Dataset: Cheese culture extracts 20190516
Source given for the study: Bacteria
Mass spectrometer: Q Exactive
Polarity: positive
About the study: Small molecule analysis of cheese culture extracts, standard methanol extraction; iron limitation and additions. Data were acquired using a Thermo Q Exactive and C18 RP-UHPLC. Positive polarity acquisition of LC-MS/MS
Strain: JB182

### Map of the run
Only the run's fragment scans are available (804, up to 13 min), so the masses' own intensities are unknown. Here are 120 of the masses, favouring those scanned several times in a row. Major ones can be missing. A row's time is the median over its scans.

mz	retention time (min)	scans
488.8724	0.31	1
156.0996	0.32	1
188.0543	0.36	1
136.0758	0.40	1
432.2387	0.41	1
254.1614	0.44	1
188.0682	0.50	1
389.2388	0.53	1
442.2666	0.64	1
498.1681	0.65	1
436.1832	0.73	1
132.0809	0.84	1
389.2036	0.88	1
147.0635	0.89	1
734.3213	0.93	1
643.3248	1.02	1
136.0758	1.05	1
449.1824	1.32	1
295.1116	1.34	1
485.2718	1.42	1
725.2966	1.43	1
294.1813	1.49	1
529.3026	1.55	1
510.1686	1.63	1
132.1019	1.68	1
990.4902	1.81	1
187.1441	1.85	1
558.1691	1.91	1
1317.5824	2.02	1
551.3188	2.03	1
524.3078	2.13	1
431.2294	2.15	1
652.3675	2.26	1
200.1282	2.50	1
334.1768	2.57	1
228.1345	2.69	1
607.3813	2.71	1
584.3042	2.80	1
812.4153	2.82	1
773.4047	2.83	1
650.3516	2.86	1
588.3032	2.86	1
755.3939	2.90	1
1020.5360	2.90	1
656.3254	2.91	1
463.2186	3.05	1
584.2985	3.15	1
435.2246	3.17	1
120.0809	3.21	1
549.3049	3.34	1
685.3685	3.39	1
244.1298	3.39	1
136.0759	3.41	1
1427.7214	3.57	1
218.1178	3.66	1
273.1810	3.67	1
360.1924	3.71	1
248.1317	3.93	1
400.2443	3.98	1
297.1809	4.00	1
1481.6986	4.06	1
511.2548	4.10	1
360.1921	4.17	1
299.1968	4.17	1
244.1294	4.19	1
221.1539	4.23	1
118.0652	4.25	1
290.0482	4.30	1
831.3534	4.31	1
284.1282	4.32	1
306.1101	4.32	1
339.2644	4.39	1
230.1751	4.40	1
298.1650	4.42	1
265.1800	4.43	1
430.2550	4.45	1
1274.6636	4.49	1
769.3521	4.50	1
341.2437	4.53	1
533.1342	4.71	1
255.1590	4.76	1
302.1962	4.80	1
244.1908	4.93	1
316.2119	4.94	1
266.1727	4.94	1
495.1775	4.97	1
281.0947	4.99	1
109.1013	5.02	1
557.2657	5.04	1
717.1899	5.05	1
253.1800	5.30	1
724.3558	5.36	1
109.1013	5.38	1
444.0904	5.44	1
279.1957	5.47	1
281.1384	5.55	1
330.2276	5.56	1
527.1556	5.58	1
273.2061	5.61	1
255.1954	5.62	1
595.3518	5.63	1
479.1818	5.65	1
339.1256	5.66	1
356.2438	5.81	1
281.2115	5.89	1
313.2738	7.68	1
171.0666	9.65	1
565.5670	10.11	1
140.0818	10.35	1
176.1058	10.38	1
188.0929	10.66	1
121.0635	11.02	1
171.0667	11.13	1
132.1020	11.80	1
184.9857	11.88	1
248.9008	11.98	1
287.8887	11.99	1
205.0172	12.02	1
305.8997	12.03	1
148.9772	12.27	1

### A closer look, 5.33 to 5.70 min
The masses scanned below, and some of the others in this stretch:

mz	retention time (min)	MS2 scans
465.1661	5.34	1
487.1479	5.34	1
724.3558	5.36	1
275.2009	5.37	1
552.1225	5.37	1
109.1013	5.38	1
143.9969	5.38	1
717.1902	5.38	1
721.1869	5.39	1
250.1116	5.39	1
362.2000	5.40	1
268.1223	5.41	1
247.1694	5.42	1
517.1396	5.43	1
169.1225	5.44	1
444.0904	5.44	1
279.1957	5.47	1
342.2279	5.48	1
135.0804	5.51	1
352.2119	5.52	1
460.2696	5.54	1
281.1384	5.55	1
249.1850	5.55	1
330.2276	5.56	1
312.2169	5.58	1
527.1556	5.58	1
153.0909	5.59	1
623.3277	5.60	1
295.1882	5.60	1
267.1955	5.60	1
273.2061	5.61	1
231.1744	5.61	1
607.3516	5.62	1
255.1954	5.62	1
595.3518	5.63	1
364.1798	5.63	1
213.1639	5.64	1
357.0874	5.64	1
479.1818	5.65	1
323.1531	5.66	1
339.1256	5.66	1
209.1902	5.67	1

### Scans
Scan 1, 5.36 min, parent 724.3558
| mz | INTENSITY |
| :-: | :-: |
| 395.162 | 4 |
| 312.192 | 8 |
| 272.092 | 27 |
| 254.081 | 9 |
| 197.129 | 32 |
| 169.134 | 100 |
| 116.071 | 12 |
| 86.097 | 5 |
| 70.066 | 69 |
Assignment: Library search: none. No formula scored well. By mass alone: 169.134 C9H17N2O+, 116.071 C5H10NO2+, 70.066 C4H8N+. Possible markers: 70.066 (proline immonium).

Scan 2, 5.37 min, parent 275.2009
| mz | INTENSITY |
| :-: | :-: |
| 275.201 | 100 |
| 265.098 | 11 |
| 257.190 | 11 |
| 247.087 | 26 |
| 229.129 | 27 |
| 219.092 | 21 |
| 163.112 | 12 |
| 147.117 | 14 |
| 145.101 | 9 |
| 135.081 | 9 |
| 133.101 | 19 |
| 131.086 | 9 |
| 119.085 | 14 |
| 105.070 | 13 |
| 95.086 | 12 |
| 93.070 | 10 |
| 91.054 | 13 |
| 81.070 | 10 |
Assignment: Composition C18H27O2+; not identified further.
Annotated peaks: m/z 81.070 C6H9+ | m/z 91.054 C7H7+ | m/z 93.070 C7H9+ | m/z 95.086 C7H11+ | m/z 105.070 C8H9+ | m/z 119.085 C9H11+ | m/z 131.086 C10H11+ | m/z 133.101 C10H13+ | m/z 135.081 C9H11O+ | m/z 145.101 C11H13+ | m/z 147.117 C11H15+ | m/z 163.112 C11H15O+ | m/z 257.190 C18H25O+ | m/z 275.201 C18H27O2+ (precursor)

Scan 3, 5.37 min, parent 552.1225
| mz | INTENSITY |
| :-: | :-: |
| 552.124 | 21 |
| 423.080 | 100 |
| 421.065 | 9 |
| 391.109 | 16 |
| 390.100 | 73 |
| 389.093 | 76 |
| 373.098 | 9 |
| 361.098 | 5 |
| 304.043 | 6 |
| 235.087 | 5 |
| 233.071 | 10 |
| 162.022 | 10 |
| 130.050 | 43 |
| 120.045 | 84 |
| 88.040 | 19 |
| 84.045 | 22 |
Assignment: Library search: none. No formula scored well. Mass differences fit C5H7NO3 to 423.080. By mass alone: 130.050 C5H8NO3+, 88.040 C3H6NO2+, 84.045 C4H6NO+. Possible markers: 84.045 (glutamate or glutamine fragment).

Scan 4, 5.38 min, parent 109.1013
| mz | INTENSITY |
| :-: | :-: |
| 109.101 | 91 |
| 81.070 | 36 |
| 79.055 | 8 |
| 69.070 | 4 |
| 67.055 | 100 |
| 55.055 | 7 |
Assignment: Composition C8H13+; not identified further.
Annotated peaks: m/z 55.055 C4H7+ | m/z 67.055 C5H7+ | m/z 69.070 C5H9+ | m/z 79.055 C6H7+ | m/z 81.070 C6H9+ | m/z 109.101 C8H13+ (precursor)

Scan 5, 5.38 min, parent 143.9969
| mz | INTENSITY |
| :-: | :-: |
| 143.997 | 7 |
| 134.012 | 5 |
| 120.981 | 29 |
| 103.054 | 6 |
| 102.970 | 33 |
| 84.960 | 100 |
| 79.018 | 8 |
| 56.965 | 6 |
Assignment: Reads as calcium adduct ion (CaC3H6NO3+).

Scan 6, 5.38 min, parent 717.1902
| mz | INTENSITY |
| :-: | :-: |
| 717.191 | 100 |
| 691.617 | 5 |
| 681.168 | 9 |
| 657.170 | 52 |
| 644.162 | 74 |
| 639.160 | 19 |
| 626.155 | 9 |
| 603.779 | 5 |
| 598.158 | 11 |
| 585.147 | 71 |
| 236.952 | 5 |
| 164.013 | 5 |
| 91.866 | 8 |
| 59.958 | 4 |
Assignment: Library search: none. Ranked ion formulas (unconfirmed): C34H34N2NaO14+, score 0.32. Mass differences fit C2H4O2 to 657.170, C5H8O4 to 585.147.

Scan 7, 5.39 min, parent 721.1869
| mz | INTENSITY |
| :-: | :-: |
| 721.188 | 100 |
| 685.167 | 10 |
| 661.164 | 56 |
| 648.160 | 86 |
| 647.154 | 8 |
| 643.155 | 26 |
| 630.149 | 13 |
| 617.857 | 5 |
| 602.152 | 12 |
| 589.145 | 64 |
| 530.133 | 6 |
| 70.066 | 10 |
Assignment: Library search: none. No formula scored well. Mass differences fit 2 H2O to 685.167, C5H8O4 to 589.145. By mass alone: 70.066 C4H8N+.

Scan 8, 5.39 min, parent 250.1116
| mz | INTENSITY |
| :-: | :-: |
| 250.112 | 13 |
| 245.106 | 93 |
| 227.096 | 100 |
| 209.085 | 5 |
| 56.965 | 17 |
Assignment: Reads as calcium adduct ion (CaC12H20NO2+).

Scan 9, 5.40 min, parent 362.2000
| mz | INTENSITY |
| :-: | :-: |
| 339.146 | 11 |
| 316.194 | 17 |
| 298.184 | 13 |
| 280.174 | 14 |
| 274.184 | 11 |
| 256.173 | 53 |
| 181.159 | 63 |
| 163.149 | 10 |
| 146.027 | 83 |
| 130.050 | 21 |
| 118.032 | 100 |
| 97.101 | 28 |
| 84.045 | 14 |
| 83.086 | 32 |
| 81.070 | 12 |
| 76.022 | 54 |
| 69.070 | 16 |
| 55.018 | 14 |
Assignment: C17H32NO5S+; most likely C17H31NO5S as [M+H]+. No structure assigned. Likely class: Carboxylic acids and derivatives.
Annotated peaks: m/z 55.018 C3H3O+ | m/z 69.070 C5H9+ | m/z 76.022 C2H6NS+ | m/z 81.070 C6H9+ | m/z 83.086 C6H11+ | m/z 84.045 C4H6NO+ | m/z 97.101 C7H13+ | m/z 118.032 C4H8NOS+ | m/z 130.050 C5H8NO3+ | m/z 146.027 C5H8NO2S+ | m/z 163.149 C12H19+ | m/z 181.159 C12H21O+ | m/z 256.173 C14H26NOS+ | m/z 274.184 C14H28NO2S+ | m/z 280.174 C16H26NOS+ | m/z 298.184 C16H28NO2S+ | m/z 316.194 C16H30NO3S+
Candidates for C17H31NO5S [M+H]+, with the chance of each: CCCCCCCCCC(CC(=O)O)SCC(NC(C)=O)C(=O)O (in silico) 11% | CCCCCCCCCC(O)CC(=O)SCC(NC(C)=O)C(=O)O (in silico) 7% | something else 82%

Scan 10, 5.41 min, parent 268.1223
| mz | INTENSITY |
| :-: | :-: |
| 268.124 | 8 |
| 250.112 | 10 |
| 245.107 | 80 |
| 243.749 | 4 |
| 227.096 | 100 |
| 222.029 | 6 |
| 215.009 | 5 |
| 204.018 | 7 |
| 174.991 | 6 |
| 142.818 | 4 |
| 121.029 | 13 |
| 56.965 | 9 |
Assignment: Likely metal adduct ion.

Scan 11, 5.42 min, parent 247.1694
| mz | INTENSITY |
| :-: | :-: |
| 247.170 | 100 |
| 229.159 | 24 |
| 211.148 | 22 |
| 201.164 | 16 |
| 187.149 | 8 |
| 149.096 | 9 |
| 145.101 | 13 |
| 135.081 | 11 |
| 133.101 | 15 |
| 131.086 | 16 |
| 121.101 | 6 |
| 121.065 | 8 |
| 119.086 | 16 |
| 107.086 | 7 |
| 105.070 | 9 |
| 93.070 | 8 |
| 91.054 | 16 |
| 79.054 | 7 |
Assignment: Level 4: C16H23O2+.
Annotated peaks: m/z 79.054 C6H7+ | m/z 91.054 C7H7+ | m/z 93.070 C7H9+ | m/z 105.070 C8H9+ | m/z 107.086 C8H11+ | m/z 119.086 C9H11+ | m/z 121.065 C8H9O+ | m/z 121.101 C9H13+ | m/z 131.086 C10H11+ | m/z 133.101 C10H13+ | m/z 135.081 C9H11O+ | m/z 145.101 C11H13+ | m/z 149.096 C10H13O+ | m/z 187.149 C14H19+ | m/z 201.164 C15H21+ | m/z 211.148 C16H19+ | m/z 229.159 C16H21O+ | m/z 247.170 C16H23O2+ (precursor)

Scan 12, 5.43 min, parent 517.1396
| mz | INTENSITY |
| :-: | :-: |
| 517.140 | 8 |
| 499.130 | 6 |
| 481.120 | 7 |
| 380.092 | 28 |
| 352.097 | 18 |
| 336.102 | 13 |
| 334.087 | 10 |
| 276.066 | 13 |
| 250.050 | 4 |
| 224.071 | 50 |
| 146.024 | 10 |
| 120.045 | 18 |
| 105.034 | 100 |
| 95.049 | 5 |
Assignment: Best ion formula, uncertain: C31H21N2O6+.
Annotated peaks: m/z 95.049 C6H7O+ | m/z 105.034 C7H5O+ | m/z 120.045 C7H6NO+ | m/z 224.071 C14H10NO2+ | m/z 250.050 C15H8NO3+ | m/z 276.066 C17H10NO3+ | m/z 334.087 C23H12NO2+ | m/z 336.102 C23H14NO2+ | m/z 352.097 C23H14NO3+ | m/z 380.092 C24H14NO4+ | m/z 481.120 C31H17N2O4+ | m/z 499.130 C31H19N2O5+ | m/z 517.140 C31H21N2O6+ (precursor)

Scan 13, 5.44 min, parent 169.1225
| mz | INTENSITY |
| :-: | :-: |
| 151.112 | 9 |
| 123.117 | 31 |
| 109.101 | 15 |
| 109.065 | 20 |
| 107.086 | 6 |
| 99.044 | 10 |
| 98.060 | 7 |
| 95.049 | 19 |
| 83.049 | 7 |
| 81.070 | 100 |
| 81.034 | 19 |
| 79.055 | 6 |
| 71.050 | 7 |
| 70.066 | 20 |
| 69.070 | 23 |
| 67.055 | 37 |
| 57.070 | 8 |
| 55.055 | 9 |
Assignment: The ion is best explained as C10H17O2+.
Annotated peaks: m/z 55.055 C4H7+ | m/z 57.070 C4H9+ | m/z 67.055 C5H7+ | m/z 69.070 C5H9+ | m/z 71.050 C4H7O+ | m/z 79.055 C6H7+ | m/z 81.034 C5H5O+ | m/z 81.070 C6H9+ | m/z 83.049 C5H7O+ | m/z 95.049 C6H7O+ | m/z 99.044 C5H7O2+ | m/z 107.086 C8H11+ | m/z 109.065 C7H9O+ | m/z 109.101 C8H13+ | m/z 123.117 C9H15+ | m/z 151.112 C10H15O+

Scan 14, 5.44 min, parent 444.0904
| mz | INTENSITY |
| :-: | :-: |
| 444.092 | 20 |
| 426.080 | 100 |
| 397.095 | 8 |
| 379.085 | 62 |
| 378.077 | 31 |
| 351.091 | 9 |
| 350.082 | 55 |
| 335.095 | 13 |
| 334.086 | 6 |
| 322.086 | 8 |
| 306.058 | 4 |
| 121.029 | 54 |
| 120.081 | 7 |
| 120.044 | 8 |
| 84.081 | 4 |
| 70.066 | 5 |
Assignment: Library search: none. Ranked ion formulas (unconfirmed): C25H18NO5S+, score 0.87. Assuming C25H18NO5S+: peaks explained: 426.080 C25H16NO4S+, 350.082 C23H12NO3+, 334.086 C23H12NO2+, 322.086 C22H12NO2+, 306.058 C18H12NO2S+, 121.029 C7H5O2+, 120.044 C7H6NO+. Mass differences fit H2O to 426.080.

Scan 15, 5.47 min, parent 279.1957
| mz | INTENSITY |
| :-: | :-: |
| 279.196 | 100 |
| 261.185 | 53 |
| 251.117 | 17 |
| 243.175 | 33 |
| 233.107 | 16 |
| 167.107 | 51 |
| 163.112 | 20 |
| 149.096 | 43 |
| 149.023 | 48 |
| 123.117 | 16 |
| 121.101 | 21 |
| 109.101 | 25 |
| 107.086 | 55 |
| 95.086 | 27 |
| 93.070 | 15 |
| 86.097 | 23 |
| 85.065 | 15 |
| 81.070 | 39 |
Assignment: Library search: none. No formula scored well. Mass differences fit H2O to 261.185, 2 H2O to 243.175. By mass alone: 163.112 C11H15O+, 149.096 C10H13O+, 123.117 C9H15+, 121.101 C9H13+, 109.101 C8H13+, 107.086 C8H11+, 95.086 C7H11+, 93.070 C7H9+, 86.097 C5H12N+, 85.065 C5H9O+, 81.070 C6H9+. Possible markers: 86.097 (leucine or isoleucine immonium).

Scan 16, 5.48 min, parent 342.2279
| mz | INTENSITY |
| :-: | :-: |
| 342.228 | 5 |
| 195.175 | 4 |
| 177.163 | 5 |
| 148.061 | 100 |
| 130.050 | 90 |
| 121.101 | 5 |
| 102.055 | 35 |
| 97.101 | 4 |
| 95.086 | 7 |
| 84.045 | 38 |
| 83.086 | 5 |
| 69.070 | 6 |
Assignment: Composition C18H32NO5+; not identified further. Likely class: Carboxylic acids and derivatives.
Annotated peaks: m/z 69.070 C5H9+ | m/z 83.086 C6H11+ | m/z 84.045 C4H6NO+ | m/z 95.086 C7H11+ | m/z 97.101 C7H13+ | m/z 102.055 C4H8NO2+ | m/z 121.101 C9H13+ | m/z 130.050 C5H8NO3+ | m/z 148.061 C5H10NO4+ | m/z 177.163 C13H21+ | m/z 195.175 C13H23O+ | m/z 342.228 C18H32NO5+ (precursor)

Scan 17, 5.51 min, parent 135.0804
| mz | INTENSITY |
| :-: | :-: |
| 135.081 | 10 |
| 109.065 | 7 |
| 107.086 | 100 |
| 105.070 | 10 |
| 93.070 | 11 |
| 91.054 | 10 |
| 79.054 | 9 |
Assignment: Composition C9H11O+; not identified further.
Annotated peaks: m/z 79.054 C6H7+ | m/z 91.054 C7H7+ | m/z 93.070 C7H9+ | m/z 105.070 C8H9+ | m/z 107.086 C8H11+ | m/z 109.065 C7H9O+ | m/z 135.081 C9H11O+ (precursor)

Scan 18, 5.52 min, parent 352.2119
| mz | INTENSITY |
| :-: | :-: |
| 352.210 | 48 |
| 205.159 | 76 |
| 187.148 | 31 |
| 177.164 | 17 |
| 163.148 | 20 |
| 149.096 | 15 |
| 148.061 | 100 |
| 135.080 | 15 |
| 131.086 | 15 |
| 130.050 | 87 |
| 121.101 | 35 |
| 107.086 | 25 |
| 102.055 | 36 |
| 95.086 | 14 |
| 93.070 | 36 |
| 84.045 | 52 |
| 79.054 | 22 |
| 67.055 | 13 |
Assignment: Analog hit: FA 16:3 amide of glutamic acid | [M+H]+ | delta -28.0313 | -C2H4. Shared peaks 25, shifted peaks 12. That gives C19H29NO5 ([M+H]+). Likely change: C2H4 fewer (chain two carbons shorter).
Annotated peaks: m/z 67.055 C5H7+ | m/z 79.054 C6H7+ | m/z 84.045 C4H6NO+ | m/z 93.070 C7H9+ | m/z 95.086 C7H11+ | m/z 102.055 C4H8NO2+ | m/z 107.086 C8H11+ | m/z 121.101 C9H13+ | m/z 130.050 C5H8NO3+ | m/z 131.086 C10H11+ | m/z 135.080 C9H11O+ | m/z 148.061 C5H10NO4+ | m/z 149.096 C10H13O+ | m/z 163.148 C12H19+ | m/z 177.164 C13H21+ | m/z 187.148 C14H19+ | m/z 205.159 C14H21O+ | m/z 352.210 C19H30NO5+ (precursor)

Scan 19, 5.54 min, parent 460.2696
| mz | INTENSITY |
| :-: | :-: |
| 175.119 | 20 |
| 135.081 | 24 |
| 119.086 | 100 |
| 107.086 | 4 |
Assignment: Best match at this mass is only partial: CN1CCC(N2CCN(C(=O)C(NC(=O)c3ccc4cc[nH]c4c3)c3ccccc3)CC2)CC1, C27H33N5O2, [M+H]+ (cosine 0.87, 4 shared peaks). No formula scored well. By mass alone: 135.081 C9H11O+, 119.086 C9H11+.

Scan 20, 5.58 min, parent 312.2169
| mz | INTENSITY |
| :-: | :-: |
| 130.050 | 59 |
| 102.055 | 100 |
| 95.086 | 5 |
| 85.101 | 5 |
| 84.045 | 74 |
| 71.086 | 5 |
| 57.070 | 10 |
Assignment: [M+H-H2O]+ of C17H31NO5; probably glutamate dodecanoic acid, CCCCCCCCCCCC(=O)NC(CCC(=O)O)C(=O)O or a near isomer.
Annotated peaks: m/z 57.070 C4H9+ | m/z 71.086 C5H11+ | m/z 84.045 C4H6NO+ | m/z 85.101 C6H13+ | m/z 95.086 C7H11+ | m/z 102.055 C4H8NO2+ | m/z 130.050 C5H8NO3+

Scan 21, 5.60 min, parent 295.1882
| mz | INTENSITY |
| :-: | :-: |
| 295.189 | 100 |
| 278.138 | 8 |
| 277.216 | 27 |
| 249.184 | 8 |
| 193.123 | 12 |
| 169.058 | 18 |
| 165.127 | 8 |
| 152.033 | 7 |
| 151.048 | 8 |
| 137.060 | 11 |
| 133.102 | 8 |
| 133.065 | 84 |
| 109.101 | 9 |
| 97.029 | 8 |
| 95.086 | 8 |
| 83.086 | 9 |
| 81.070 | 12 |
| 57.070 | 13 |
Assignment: C15H28NaO4+; most likely C15H28O4 as [M+Na]+. No structure assigned. Likely class: Fatty Acyls. This ion alone may not settle the call.
Annotated peaks: m/z 57.070 C4H9+ | m/z 81.070 C6H9+ | m/z 83.086 C6H11+ | m/z 95.086 C7H11+ | m/z 97.029 C5H5O2+ | m/z 109.101 C8H13+ | m/z 133.065 C9H9O+ | m/z 133.102 C10H13+ | m/z 137.060 C8H9O2+ | m/z 165.127 C11H17O+ | m/z 193.123 C12H17O2+ | m/z 295.189 C15H28NaO4+ (precursor)

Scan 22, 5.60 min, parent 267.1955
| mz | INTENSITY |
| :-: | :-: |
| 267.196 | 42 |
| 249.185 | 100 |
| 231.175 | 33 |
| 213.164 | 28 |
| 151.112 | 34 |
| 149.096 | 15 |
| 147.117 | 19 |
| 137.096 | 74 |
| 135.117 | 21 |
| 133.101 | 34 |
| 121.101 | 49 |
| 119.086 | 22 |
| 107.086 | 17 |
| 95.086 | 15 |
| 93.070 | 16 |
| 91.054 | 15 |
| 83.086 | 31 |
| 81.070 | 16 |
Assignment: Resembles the [M+H-2H2O]+ spectrum of FA 18:2;O3 (m/z 293.2111); the precursor differs by -C2H2. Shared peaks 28, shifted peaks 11. Ion formula C16H27O3+. The scaffold is a hypothesis.
Annotated peaks: m/z 81.070 C6H9+ | m/z 83.086 C6H11+ | m/z 91.054 C7H7+ | m/z 93.070 C7H9+ | m/z 95.086 C7H11+ | m/z 107.086 C8H11+ | m/z 119.086 C9H11+ | m/z 121.101 C9H13+ | m/z 133.101 C10H13+ | m/z 135.117 C10H15+ | m/z 137.096 C9H13O+ | m/z 147.117 C11H15+ | m/z 149.096 C10H13O+ | m/z 151.112 C10H15O+ | m/z 213.164 C16H21+ | m/z 231.175 C16H23O+ | m/z 249.185 C16H25O2+ | m/z 267.196 C16H27O3+ (precursor)

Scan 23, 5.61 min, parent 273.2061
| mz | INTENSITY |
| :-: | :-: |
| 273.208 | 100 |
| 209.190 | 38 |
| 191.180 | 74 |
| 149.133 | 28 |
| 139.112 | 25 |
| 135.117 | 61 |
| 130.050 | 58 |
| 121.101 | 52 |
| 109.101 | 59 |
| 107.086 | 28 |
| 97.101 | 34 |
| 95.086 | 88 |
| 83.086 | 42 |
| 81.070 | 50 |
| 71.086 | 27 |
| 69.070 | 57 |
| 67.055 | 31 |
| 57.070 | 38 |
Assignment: Elutes with scan 21, and together they fit one molecule, C15H28O4, as [M+Na]+ there and [M+H]+ here. So this ion is probably C15H29O4+.
Annotated peaks: m/z 57.070 C4H9+ | m/z 67.055 C5H7+ | m/z 69.070 C5H9+ | m/z 71.086 C5H11+ | m/z 81.070 C6H9+ | m/z 83.086 C6H11+ | m/z 95.086 C7H11+ | m/z 97.101 C7H13+ | m/z 107.086 C8H11+ | m/z 109.101 C8H13+ | m/z 121.101 C9H13+ | m/z 135.117 C10H15+ | m/z 139.112 C9H15O+ | m/z 149.133 C11H17+ | m/z 191.180 C14H23+ | m/z 209.190 C14H25O+ | m/z 273.208 C15H29O4+ (precursor)
Candidates for C15H28O4 [M+H]+, with the chance of each: Pentadecanedioic acid, O=C(O)CCCCCCCCCCCCCC(=O)O 46% | something else 54%

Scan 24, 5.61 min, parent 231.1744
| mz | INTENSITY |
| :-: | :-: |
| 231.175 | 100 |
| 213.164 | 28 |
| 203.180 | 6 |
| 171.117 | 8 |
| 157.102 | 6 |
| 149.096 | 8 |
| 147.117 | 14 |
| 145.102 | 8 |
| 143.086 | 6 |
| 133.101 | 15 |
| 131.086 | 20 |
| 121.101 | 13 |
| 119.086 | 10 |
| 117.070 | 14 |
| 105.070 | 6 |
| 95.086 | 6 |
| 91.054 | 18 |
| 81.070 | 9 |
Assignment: Composition C16H23O+; not identified further.
Annotated peaks: m/z 81.070 C6H9+ | m/z 91.054 C7H7+ | m/z 95.086 C7H11+ | m/z 105.070 C8H9+ | m/z 117.070 C9H9+ | m/z 119.086 C9H11+ | m/z 121.101 C9H13+ | m/z 131.086 C10H11+ | m/z 133.101 C10H13+ | m/z 143.086 C11H11+ | m/z 145.102 C11H13+ | m/z 147.117 C11H15+ | m/z 149.096 C10H13O+ | m/z 157.102 C12H13+ | m/z 171.117 C13H15+ | m/z 203.180 C15H23+ | m/z 213.164 C16H21+ | m/z 231.175 C16H23O+ (precursor)

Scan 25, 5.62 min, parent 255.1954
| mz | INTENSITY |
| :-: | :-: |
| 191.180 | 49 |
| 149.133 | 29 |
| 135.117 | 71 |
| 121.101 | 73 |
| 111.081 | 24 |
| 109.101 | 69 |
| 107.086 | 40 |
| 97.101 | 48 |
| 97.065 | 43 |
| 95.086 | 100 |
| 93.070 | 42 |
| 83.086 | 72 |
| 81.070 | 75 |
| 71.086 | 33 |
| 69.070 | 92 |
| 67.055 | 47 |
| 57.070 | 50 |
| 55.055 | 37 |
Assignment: Composition C15H27O3+; not identified further.
Annotated peaks: m/z 55.055 C4H7+ | m/z 57.070 C4H9+ | m/z 67.055 C5H7+ | m/z 69.070 C5H9+ | m/z 71.086 C5H11+ | m/z 81.070 C6H9+ | m/z 83.086 C6H11+ | m/z 93.070 C7H9+ | m/z 95.086 C7H11+ | m/z 97.065 C6H9O+ | m/z 97.101 C7H13+ | m/z 107.086 C8H11+ | m/z 109.101 C8H13+ | m/z 111.081 C7H11O+ | m/z 121.101 C9H13+ | m/z 135.117 C10H15+ | m/z 149.133 C11H17+ | m/z 191.180 C14H23+

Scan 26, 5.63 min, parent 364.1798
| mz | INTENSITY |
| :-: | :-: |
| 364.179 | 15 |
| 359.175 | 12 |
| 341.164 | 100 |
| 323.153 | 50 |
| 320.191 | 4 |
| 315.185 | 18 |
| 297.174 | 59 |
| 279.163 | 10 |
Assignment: Likely metal adduct ion.

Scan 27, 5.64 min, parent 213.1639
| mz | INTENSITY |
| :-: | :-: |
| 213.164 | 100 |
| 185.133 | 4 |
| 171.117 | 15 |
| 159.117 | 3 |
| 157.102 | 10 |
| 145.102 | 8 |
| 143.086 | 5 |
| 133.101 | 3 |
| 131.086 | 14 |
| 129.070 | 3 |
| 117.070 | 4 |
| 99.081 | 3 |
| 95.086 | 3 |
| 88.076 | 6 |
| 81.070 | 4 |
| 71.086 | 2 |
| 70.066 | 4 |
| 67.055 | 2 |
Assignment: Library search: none. No formula scored well. Mass differences fit C2H4 to 185.133, C3H6 to 171.117, C4H8 to 157.102, C5H8 to 145.102. By mass alone: 171.117 C13H15+, 159.117 C12H15+, 157.102 C12H13+, 145.102 C11H13+, 143.086 C11H11+, 133.101 C10H13+, 131.086 C10H11+, 129.070 C10H9+, 117.070 C9H9+, 95.086 C7H11+, 81.070 C6H9+, 67.055 C5H7+.

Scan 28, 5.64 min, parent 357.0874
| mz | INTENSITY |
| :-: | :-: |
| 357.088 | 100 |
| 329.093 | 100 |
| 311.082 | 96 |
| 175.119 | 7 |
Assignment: Best ion formula, uncertain: C21H13N2O4+.
Annotated peaks: m/z 311.082 C20H11N2O2+ | m/z 329.093 C20H13N2O3+ | m/z 357.088 C21H13N2O4+ (precursor)

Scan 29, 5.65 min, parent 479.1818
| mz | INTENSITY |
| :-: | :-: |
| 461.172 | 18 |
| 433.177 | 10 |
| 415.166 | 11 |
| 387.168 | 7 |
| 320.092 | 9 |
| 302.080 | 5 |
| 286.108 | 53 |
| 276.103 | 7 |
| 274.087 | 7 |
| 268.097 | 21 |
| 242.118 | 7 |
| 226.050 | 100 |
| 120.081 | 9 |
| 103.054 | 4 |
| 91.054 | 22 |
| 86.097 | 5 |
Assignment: C26H27N2O7+; most likely C26H26N2O7 as [M+H]+. No structure assigned.
Annotated peaks: m/z 86.097 C5H12N+ | m/z 91.054 C7H7+ | m/z 103.054 C8H7+ | m/z 120.081 C8H10N+ | m/z 226.050 C13H8NO3+ | m/z 242.118 C15H16NO2+ | m/z 268.097 C16H14NO3+ | m/z 274.087 C18H12NO2+ | m/z 276.103 C18H14NO2+ | m/z 286.108 C16H16NO4+ | m/z 320.092 C19H14NO4+ | m/z 415.166 C25H23N2O4+ | m/z 433.177 C25H25N2O5+ | m/z 461.172 C26H25N2O6+

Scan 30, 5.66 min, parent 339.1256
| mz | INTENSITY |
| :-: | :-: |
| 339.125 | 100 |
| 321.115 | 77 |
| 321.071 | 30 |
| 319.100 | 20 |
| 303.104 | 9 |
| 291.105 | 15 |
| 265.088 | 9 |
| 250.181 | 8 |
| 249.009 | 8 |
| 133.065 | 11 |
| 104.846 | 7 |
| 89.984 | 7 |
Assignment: Best ion formula, uncertain: C18H16FN4O2+.
Annotated peaks: m/z 133.065 C9H9O+ | m/z 265.088 C15H10FN4+ | m/z 291.105 C17H12FN4+ | m/z 303.104 C18H12FN4+ | m/z 321.115 C18H14FN4O+ | m/z 339.125 C18H16FN4O2+ (precursor)

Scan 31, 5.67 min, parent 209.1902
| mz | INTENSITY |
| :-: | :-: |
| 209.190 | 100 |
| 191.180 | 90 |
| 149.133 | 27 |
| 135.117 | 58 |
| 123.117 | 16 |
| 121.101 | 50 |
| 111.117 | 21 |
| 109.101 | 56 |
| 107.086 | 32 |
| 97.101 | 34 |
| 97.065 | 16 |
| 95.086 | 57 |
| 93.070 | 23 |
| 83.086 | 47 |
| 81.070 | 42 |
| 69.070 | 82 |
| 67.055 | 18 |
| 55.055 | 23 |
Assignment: Composition C14H25O+; not identified further.
Annotated peaks: m/z 55.055 C4H7+ | m/z 67.055 C5H7+ | m/z 69.070 C5H9+ | m/z 81.070 C6H9+ | m/z 83.086 C6H11+ | m/z 93.070 C7H9+ | m/z 95.086 C7H11+ | m/z 97.065 C6H9O+ | m/z 97.101 C7H13+ | m/z 107.086 C8H11+ | m/z 109.101 C8H13+ | m/z 111.117 C8H15+ | m/z 121.101 C9H13+ | m/z 123.117 C9H15+ | m/z 135.117 C10H15+ | m/z 149.133 C11H17+ | m/z 191.180 C14H23+ | m/z 209.190 C14H25O+ (precursor)

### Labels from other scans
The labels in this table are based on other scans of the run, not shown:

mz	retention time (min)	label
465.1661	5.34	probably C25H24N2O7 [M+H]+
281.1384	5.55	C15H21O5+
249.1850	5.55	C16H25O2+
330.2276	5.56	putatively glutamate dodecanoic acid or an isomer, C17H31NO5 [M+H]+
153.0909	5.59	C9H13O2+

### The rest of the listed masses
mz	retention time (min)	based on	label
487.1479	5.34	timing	probably [M+Na]+ of the molecule that gives 465.1661 (C25H24N2O7)
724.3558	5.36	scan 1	unassigned
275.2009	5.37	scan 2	C18H27O2+
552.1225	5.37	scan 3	unassigned
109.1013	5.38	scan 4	C8H13+
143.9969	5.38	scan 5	probably a calcium adduct ion
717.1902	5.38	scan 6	unassigned
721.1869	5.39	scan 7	unassigned
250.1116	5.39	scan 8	probably a calcium adduct ion
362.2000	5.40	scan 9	probably C17H31NO5S [M+H]+
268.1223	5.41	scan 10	probably a metal adduct ion
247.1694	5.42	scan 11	C16H23O2+
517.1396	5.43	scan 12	tentatively C31H21N2O6+
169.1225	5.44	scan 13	C10H17O2+
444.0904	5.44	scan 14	unassigned
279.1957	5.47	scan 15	unassigned
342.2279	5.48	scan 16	C18H32NO5+
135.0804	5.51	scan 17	C9H11O+
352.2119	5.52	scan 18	probably C19H29NO5 [M+H]+
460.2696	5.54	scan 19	unassigned
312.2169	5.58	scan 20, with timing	probably [M+H-H2O]+ of the molecule that gives 330.2276 (putatively glutamate dodecanoic acid or an isomer)
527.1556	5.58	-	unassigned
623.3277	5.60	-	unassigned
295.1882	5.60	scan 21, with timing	probably [M+Na]+ of the molecule that gives 273.2061 (C15H28O4)
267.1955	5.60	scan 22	C16H27O3+
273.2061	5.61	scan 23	probably C15H28O4 [M+H]+
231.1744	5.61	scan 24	C16H23O+
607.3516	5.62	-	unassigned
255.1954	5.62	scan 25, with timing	probably [M+H-H2O]+ of the molecule that gives 273.2061 (C15H28O4)
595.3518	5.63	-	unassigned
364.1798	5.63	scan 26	probably a metal adduct ion
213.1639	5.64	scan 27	unassigned
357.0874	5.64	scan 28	tentatively C21H13N2O4+
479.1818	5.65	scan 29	probably C26H26N2O7 [M+H]+
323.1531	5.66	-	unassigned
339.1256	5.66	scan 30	tentatively C18H16FN4O2+
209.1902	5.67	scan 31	C14H25O+

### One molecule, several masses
- At 5.34 min, 2 masses probably come from one molecule, C25H24N2O7: 465.1661 [M+H]+ and 487.1479 [M+Na]+.
- At 5.56 min, 2 masses probably come from one molecule, putatively glutamate dodecanoic acid or an isomer (C17H31NO5): 330.2276 [M+H]+ and 312.2169 [M+H-H2O]+.
- At 5.61 min, 3 masses probably come from one molecule, C15H28O4: 273.2061 [M+H]+, 295.1882 [M+Na]+ and 255.1954 [M+H-H2O]+.